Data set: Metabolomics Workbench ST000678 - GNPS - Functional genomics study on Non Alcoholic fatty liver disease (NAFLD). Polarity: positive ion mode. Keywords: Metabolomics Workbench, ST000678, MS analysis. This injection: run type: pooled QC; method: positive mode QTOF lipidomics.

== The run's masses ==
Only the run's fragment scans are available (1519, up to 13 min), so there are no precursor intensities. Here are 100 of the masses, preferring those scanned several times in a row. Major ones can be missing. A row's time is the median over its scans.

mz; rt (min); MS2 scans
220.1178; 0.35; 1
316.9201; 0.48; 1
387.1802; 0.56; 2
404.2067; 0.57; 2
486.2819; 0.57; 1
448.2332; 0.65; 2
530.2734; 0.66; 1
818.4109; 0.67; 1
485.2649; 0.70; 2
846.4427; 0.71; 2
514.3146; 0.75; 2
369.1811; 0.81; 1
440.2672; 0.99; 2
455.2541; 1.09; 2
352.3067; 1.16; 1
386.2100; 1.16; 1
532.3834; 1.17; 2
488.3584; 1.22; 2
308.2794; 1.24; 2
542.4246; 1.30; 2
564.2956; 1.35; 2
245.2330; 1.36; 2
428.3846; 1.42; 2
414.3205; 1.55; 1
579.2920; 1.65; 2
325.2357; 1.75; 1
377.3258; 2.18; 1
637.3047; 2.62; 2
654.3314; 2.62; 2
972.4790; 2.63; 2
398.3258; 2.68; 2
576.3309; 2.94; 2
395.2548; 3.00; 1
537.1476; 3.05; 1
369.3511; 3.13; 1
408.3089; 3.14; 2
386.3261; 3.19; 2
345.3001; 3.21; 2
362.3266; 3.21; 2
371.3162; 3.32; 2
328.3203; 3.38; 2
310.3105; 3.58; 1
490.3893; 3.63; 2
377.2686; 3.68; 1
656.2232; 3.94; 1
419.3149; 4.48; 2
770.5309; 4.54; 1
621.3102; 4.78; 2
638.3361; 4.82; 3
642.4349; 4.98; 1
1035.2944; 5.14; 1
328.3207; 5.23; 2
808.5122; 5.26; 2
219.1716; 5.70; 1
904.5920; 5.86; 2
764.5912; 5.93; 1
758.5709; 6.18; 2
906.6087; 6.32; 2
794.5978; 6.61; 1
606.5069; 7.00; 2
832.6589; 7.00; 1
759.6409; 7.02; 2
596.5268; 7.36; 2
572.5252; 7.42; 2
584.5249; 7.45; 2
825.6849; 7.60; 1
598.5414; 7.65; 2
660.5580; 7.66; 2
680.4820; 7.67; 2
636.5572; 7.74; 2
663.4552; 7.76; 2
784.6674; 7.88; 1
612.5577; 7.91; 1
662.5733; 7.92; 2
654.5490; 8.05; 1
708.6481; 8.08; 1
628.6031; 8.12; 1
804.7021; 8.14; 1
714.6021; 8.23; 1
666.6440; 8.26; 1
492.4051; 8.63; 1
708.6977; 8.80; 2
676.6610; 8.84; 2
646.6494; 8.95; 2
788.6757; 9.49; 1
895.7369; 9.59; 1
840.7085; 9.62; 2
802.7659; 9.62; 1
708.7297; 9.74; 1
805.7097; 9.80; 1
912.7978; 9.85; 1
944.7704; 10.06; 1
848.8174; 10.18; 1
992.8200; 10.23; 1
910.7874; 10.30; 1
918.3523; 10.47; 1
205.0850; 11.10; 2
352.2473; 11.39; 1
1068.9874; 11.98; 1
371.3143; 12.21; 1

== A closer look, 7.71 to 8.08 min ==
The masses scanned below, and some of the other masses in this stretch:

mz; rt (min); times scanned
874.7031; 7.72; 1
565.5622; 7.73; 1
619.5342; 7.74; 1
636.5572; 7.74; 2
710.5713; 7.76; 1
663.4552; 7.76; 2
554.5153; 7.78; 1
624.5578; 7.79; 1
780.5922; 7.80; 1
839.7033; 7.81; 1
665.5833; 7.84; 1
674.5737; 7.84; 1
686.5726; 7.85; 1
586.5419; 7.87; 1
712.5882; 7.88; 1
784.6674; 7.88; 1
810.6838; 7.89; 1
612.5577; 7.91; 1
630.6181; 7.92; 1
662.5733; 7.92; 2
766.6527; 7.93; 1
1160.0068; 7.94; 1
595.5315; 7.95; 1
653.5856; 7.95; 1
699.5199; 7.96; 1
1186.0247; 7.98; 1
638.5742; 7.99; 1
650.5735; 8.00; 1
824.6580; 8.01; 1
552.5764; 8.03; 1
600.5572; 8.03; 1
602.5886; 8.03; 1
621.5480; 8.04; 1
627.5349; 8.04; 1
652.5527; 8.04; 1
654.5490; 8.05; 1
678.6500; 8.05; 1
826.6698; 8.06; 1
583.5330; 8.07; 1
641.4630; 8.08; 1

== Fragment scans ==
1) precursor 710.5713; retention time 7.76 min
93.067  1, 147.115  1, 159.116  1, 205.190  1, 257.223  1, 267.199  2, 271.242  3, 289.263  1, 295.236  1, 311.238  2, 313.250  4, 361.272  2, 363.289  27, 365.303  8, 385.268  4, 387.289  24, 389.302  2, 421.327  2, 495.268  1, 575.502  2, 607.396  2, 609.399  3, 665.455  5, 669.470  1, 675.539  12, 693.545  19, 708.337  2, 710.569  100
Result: The fragments point to diacylglycerol: DG 20:3_22:5, C45H72O5, [M+NH4]+.
Fragment ions:
  159.116 C12H15+
  271.242 C20H31+
  311.238 C22H31O+
  313.250 C22H33O+
  361.272 C23H37O3+
  363.289 C23H39O3+
  365.303 C23H41O3+
  387.289 C25H39O3+
  389.302 C25H41O3+
  575.502 C37H67O4+
  675.539 C45H71O4+ (H2O + NH3 lost)
  693.545 C45H73O5+ (NH3 lost)
  710.569 C45H76NO5+ precursor

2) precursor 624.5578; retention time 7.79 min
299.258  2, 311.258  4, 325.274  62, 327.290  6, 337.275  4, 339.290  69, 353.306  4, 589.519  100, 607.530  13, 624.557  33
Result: Fragments are those of a diacylglycerol. Mass fits DG 17:1_18:1, C38H70O5, as [M+NH4]+. Chain lengths come from the fragments; sn-positions and double-bond positions are open.
Fragment ions:
  311.258 C19H35O3+
  325.274 C20H37O3+
  327.290 C20H39O3+
  339.290 C21H39O3+
  353.306 C22H41O3+
  589.519 C38H69O4+ (H2O + NH3 lost)
  607.530 C38H71O5+ (NH3 lost)
  624.557 C38H74NO5+ precursor

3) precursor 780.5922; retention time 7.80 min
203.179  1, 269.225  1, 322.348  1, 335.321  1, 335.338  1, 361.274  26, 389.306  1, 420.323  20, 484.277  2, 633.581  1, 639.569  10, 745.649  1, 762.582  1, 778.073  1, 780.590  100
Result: Ion C45H83NO7P+, likely [M+H]+ of C45H82NO7P; structure open. (p = 0.99). Likely class: Glycerophospholipids.
Fragment ions:
  322.348 C22H44N+
  361.274 C23H37O3+
  639.569 C43H75O3+
  762.582 C45H81NO6P+ (H2O lost)
  780.590 C45H83NO7P+ precursor

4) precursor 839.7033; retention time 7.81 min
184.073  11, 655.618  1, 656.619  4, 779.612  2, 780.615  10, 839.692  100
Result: Lipid: SM 44:3;O2 (C49H95N2O6P, [M+H]+).
Fragment ions:
  184.073 C5H15NO4P+
  839.692 C49H96N2O6P+ precursor

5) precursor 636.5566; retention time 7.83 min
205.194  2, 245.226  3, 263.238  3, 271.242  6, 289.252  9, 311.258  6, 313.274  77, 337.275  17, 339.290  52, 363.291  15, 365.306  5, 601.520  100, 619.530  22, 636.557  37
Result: Fragments are those of a diacylglycerol. Mass fits DG 36:3, C39H70O5, as [M+NH4]+.
Fragment ions:
  271.242 C20H31+
  289.252 C20H33O+
  311.258 C19H35O3+
  313.274 C19H37O3+
  337.275 C21H37O3+
  339.290 C21H39O3+
  363.291 C23H39O3+
  365.306 C23H41O3+
  601.520 C39H69O4+ (H2O + NH3 lost)
  619.530 C39H71O5+ (NH3 lost)
  636.557 C39H74NO5+ precursor

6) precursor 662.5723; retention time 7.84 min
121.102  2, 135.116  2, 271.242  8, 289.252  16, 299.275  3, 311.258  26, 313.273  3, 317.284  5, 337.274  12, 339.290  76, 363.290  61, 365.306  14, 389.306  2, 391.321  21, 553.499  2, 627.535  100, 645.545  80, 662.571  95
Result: [M+NH4]+ of DG 38:4, C41H72O5 (rule-based lipid annotation).
Fragment ions:
  271.242 C20H31+
  289.252 C20H33O+
  311.258 C19H35O3+
  317.284 C22H37O+
  337.274 C21H37O3+
  339.290 C21H39O3+
  363.290 C23H39O3+
  365.306 C23H41O3+
  391.321 C25H43O3+
  627.535 C41H71O4+ (H2O + NH3 lost)
  645.545 C41H73O5+ (NH3 lost)
  662.571 C41H76NO5+ precursor

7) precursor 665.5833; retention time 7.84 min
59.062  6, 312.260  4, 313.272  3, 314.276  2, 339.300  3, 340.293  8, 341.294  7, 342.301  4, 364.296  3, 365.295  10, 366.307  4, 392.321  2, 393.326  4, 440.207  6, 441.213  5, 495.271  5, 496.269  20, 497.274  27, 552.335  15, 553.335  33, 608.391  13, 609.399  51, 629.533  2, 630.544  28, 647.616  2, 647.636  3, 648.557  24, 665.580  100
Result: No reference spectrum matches. Formula: undetermined. Losses from the precursor: NH3 to 648.557, H2O + NH3 to 630.544.

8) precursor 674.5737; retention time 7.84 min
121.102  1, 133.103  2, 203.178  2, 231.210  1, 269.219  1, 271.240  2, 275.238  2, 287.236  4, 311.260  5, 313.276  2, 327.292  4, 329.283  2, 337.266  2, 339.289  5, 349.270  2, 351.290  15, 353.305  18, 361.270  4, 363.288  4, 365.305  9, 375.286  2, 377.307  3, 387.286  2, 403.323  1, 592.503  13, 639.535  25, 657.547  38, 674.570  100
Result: Fragments are those of a diacylglycerol. Mass fits DG 39:5, C42H72O5, as [M+NH4]+. Sum composition; the individual chains are not resolved.
Fragment ions:
  203.178 C15H23+
  275.238 C19H31O+
  287.236 C20H31O+
  329.283 C23H37O+
  339.289 C21H39O3+
  351.290 C22H39O3+
  353.305 C22H41O3+
  363.288 C23H39O3+
  365.305 C23H41O3+
  375.286 C24H39O3+
  377.307 C24H41O3+
  639.535 C42H71O4+ (H2O + NH3 lost)
  657.547 C42H73O5+ (NH3 lost)
  674.570 C42H76NO5+ precursor

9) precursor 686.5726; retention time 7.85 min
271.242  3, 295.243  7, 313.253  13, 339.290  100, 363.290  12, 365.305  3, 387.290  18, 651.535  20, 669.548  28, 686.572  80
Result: [M+NH4]+ of DG 40:6, C43H72O5 (rule-based lipid annotation). Sum composition; the individual chains are not resolved.
Fragment ions:
  295.243 C22H31+
  313.253 C22H33O+
  339.290 C21H39O3+
  363.290 C23H39O3+
  387.290 C25H39O3+
  651.535 C43H71O4+ (H2O + NH3 lost)
  669.548 C43H73O5+ (NH3 lost)
  686.572 C43H76NO5+ precursor

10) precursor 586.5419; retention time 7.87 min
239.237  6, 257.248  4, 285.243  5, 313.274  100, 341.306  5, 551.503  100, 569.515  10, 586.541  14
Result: Lipid: DG 16:0_16:0 (C35H68O5, [M+NH4]+).
Fragment ions:
  239.237 C16H31O+
  257.248 C16H33O2+
  285.243 C17H33O3+
  313.274 C19H37O3+
  341.306 C21H41O3+
  551.503 C35H67O4+ (H2O + NH3 lost)
  569.515 C35H69O5+ (NH3 lost)
  586.541 C35H72NO5+ precursor

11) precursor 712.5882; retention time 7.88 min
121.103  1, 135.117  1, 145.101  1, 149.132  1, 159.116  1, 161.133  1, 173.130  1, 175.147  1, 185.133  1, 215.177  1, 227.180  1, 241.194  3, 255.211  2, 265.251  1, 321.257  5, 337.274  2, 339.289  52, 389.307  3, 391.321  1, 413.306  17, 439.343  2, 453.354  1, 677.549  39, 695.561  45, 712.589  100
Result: Fragments are those of a diacylglycerol. Mass fits DG 18:1_24:6, C45H74O5, as [M+NH4]+.
Fragment ions:
  241.194 C18H25+
  255.211 C19H27+
  321.257 C24H33+
  337.274 C21H37O3+
  339.289 C21H39O3+
  413.306 C27H41O3+
  677.549 C45H73O4+ (H2O + NH3 lost)
  695.561 C45H75O5+ (NH3 lost)
  712.589 C45H78NO5+ precursor

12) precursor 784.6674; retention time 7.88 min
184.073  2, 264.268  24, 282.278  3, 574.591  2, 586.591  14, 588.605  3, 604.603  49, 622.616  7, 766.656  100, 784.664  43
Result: Ion C46H90NO8+, likely [M+H]+ of C46H89NO8; structure open. (p = 1.00).
Fragment ions:
  264.268 C18H34N+
  586.591 C40H76NO+
  604.603 C40H78NO2+
  622.616 C40H80NO3+
  766.656 C46H88NO7+ (H2O lost)
  784.664 C46H90NO8+ precursor

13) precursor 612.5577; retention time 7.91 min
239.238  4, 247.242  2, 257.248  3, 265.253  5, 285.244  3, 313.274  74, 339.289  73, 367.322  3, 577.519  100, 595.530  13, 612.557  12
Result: Fragments are those of a diacylglycerol. Mass fits DG 16:0_18:1, C37H70O5, as [M+NH4]+.
Fragment ions:
  239.238 C16H31O+
  265.253 C18H33O+
  313.274 C19H37O3+
  339.289 C21H39O3+
  577.519 C37H69O4+ (H2O + NH3 lost)
  595.530 C37H71O5+ (NH3 lost)
  612.557 C37H74NO5+ precursor

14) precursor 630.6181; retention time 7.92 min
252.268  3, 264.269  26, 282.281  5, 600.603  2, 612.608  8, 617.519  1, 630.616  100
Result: The ion is C42H80NO2+. (p = 1.00). Likely class: Sphingolipids.
Fragment ions:
  252.268 C17H34N+
  264.269 C18H34N+
  282.281 C18H36NO+
  600.603 C41H78NO+ (CH2O lost)
  612.608 C42H78NO+ (H2O lost)
  630.616 C42H80NO2+ precursor

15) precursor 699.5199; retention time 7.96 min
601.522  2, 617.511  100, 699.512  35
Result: Reads as inorganic or metal-containing ion. (p = 0.80)

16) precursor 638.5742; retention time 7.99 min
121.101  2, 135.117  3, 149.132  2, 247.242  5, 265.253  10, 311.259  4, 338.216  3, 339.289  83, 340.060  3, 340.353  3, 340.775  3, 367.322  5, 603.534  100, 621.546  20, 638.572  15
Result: The fragments point to diacylglycerol: DG 18:1_18:1, C39H72O5, [M+NH4]+.
Fragment ions:
  247.242 C18H31+
  265.253 C18H33O+
  311.259 C19H35O3+
  339.289 C21H39O3+
  367.322 C23H43O3+
  603.534 C39H71O4+ (H2O + NH3 lost)
  621.546 C39H73O5+ (NH3 lost)
  638.572 C39H76NO5+ precursor

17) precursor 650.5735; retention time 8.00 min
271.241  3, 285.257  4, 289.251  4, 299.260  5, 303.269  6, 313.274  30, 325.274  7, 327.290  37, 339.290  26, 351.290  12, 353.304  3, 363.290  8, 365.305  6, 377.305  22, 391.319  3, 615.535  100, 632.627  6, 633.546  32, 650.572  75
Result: Level 3: DG 37:3 | C40H72O5 | [M+NH4]+. Only the total of carbons and double bonds is known.
Fragment ions:
  299.260 C18H35O3+
  303.269 C21H35O+
  313.274 C19H37O3+
  325.274 C20H37O3+
  327.290 C20H39O3+
  339.290 C21H39O3+
  351.290 C22H39O3+
  363.290 C23H39O3+
  365.305 C23H41O3+
  377.305 C24H41O3+
  615.535 C40H71O4+ (H2O + NH3 lost)
  633.546 C40H73O5+ (NH3 lost)
  650.572 C40H76NO5+ precursor

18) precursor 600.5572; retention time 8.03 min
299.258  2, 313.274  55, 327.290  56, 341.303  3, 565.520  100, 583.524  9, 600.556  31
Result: DG 16:0_17:0, C36H70O5, [M+NH4]+; diacylglycerol by its class-specific fragments. Branching and the place of the chain on the backbone are not determined.
Fragment ions:
  313.274 C19H37O3+
  327.290 C20H39O3+
  565.520 C36H69O4+ (H2O + NH3 lost)
  583.524 C36H71O5+ (NH3 lost)
  600.556 C36H74NO5+ precursor

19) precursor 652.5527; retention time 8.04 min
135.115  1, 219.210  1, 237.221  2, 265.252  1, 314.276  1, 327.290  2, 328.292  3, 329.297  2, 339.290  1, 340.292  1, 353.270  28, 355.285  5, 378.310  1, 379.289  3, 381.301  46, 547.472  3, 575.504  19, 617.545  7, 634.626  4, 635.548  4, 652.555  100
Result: Ion C39H74NO6+, likely [M+NH4]+ of C39H70O6; structure open. (p = 0.92). Likely class: Glycerolipids.
Fragment ions:
  237.221 C16H29O+
  327.290 C20H39O3+
  353.270 C21H37O4+
  355.285 C21H39O4+
  381.301 C23H41O4+
  547.472 C35H63O4+
  575.504 C37H67O4+ (C2H7NO2 lost)
  652.555 C39H74NO6+ precursor

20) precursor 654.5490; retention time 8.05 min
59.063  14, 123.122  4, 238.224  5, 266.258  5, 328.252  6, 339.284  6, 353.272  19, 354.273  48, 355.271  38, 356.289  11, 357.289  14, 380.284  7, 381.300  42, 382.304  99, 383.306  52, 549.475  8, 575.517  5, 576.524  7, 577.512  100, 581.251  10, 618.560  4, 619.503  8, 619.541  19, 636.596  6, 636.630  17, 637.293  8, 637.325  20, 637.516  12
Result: Tentative composition C39H74NO6+. What was isolated is the M+2 isotope of that ion.

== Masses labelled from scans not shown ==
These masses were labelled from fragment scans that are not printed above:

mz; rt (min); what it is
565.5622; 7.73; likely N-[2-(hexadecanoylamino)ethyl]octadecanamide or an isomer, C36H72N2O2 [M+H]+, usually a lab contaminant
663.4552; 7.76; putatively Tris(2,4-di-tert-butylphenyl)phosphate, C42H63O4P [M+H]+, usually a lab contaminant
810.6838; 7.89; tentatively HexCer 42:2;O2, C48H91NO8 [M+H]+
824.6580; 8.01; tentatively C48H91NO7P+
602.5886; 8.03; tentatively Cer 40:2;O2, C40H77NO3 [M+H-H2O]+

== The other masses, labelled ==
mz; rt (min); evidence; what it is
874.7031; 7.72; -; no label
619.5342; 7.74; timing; probably [M+H]+ of the molecule that gives 636.5572 (DG 36:3)
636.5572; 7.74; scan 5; DG 36:3, C39H70O5 [M+NH4]+
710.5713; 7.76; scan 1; DG 20:3_22:5, C45H72O5 [M+NH4]+
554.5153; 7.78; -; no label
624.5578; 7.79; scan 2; DG 17:1_18:1, C38H70O5 [M+NH4]+
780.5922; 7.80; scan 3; probably C45H82NO7P [M+H]+
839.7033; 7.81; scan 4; SM 44:3;O2, C49H95N2O6P [M+H]+
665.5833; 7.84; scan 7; no label
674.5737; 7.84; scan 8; DG 39:5, C42H72O5 [M+NH4]+
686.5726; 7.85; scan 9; DG 40:6, C43H72O5 [M+NH4]+
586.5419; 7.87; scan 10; DG 16:0_16:0, C35H68O5 [M+NH4]+
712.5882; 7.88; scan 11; DG 18:1_24:6, C45H74O5 [M+NH4]+
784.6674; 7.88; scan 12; probably C46H89NO8 [M+H]+
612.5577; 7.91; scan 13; DG 16:0_18:1, C37H70O5 [M+NH4]+
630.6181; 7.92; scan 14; C42H80NO2+
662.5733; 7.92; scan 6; DG 38:4, C41H72O5 [M+NH4]+
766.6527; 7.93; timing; probably [M+H-H2O]+ of the molecule that gives 784.6674 (C46H89NO8)
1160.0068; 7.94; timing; probably [2M+Na]+ of the molecule that gives 586.5419 (DG 16:0_16:0)
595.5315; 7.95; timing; probably [M+H]+ of the molecule that gives 612.5577 (DG 16:0_18:1)
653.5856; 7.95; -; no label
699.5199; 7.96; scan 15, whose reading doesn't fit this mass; no label
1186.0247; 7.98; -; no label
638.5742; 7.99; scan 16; DG 18:1_18:1, C39H72O5 [M+NH4]+
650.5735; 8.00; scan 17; DG 37:3, C40H72O5 [M+NH4]+
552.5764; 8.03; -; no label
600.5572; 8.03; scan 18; DG 16:0_17:0, C36H70O5 [M+NH4]+
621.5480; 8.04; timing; probably [M+H]+ of the molecule that gives 638.5742 (DG 18:1_18:1)
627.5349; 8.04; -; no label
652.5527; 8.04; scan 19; probably C39H70O6 [M+NH4]+
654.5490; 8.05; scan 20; perhaps an isotope peak of C39H74NO6+
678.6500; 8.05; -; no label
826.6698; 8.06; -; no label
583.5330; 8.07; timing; probably [M+H]+ of the molecule that gives 600.5572 (DG 16:0_17:0)
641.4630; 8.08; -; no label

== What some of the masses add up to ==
- At 7.74 min, 2 masses probably come from one molecule, DG 36:3 (C39H70O5): 636.5572 [M+NH4]+ and 619.5342 [M+H]+.
- At 7.87 min, 2 masses probably come from one molecule, DG 16:0_16:0 (C35H68O5): 586.5419 [M+NH4]+ and 1160.0068 [2M+Na]+.
- At 7.88 min, 2 masses probably come from one molecule, C46H89NO8: 784.6674 [M+H]+ and 766.6527 [M+H-H2O]+.
- At 7.91 min, 2 masses probably come from one molecule, DG 16:0_18:1 (C37H70O5): 612.5577 [M+NH4]+ and 595.5315 [M+H]+.
- At 7.99 min, 2 masses probably come from one molecule, DG 18:1_18:1 (C39H72O5): 638.5742 [M+NH4]+ and 621.5480 [M+H]+.
- At 8.03 min, 2 masses probably come from one molecule, DG 16:0_17:0 (C36H70O5): 600.5572 [M+NH4]+ and 583.5330 [M+H]+.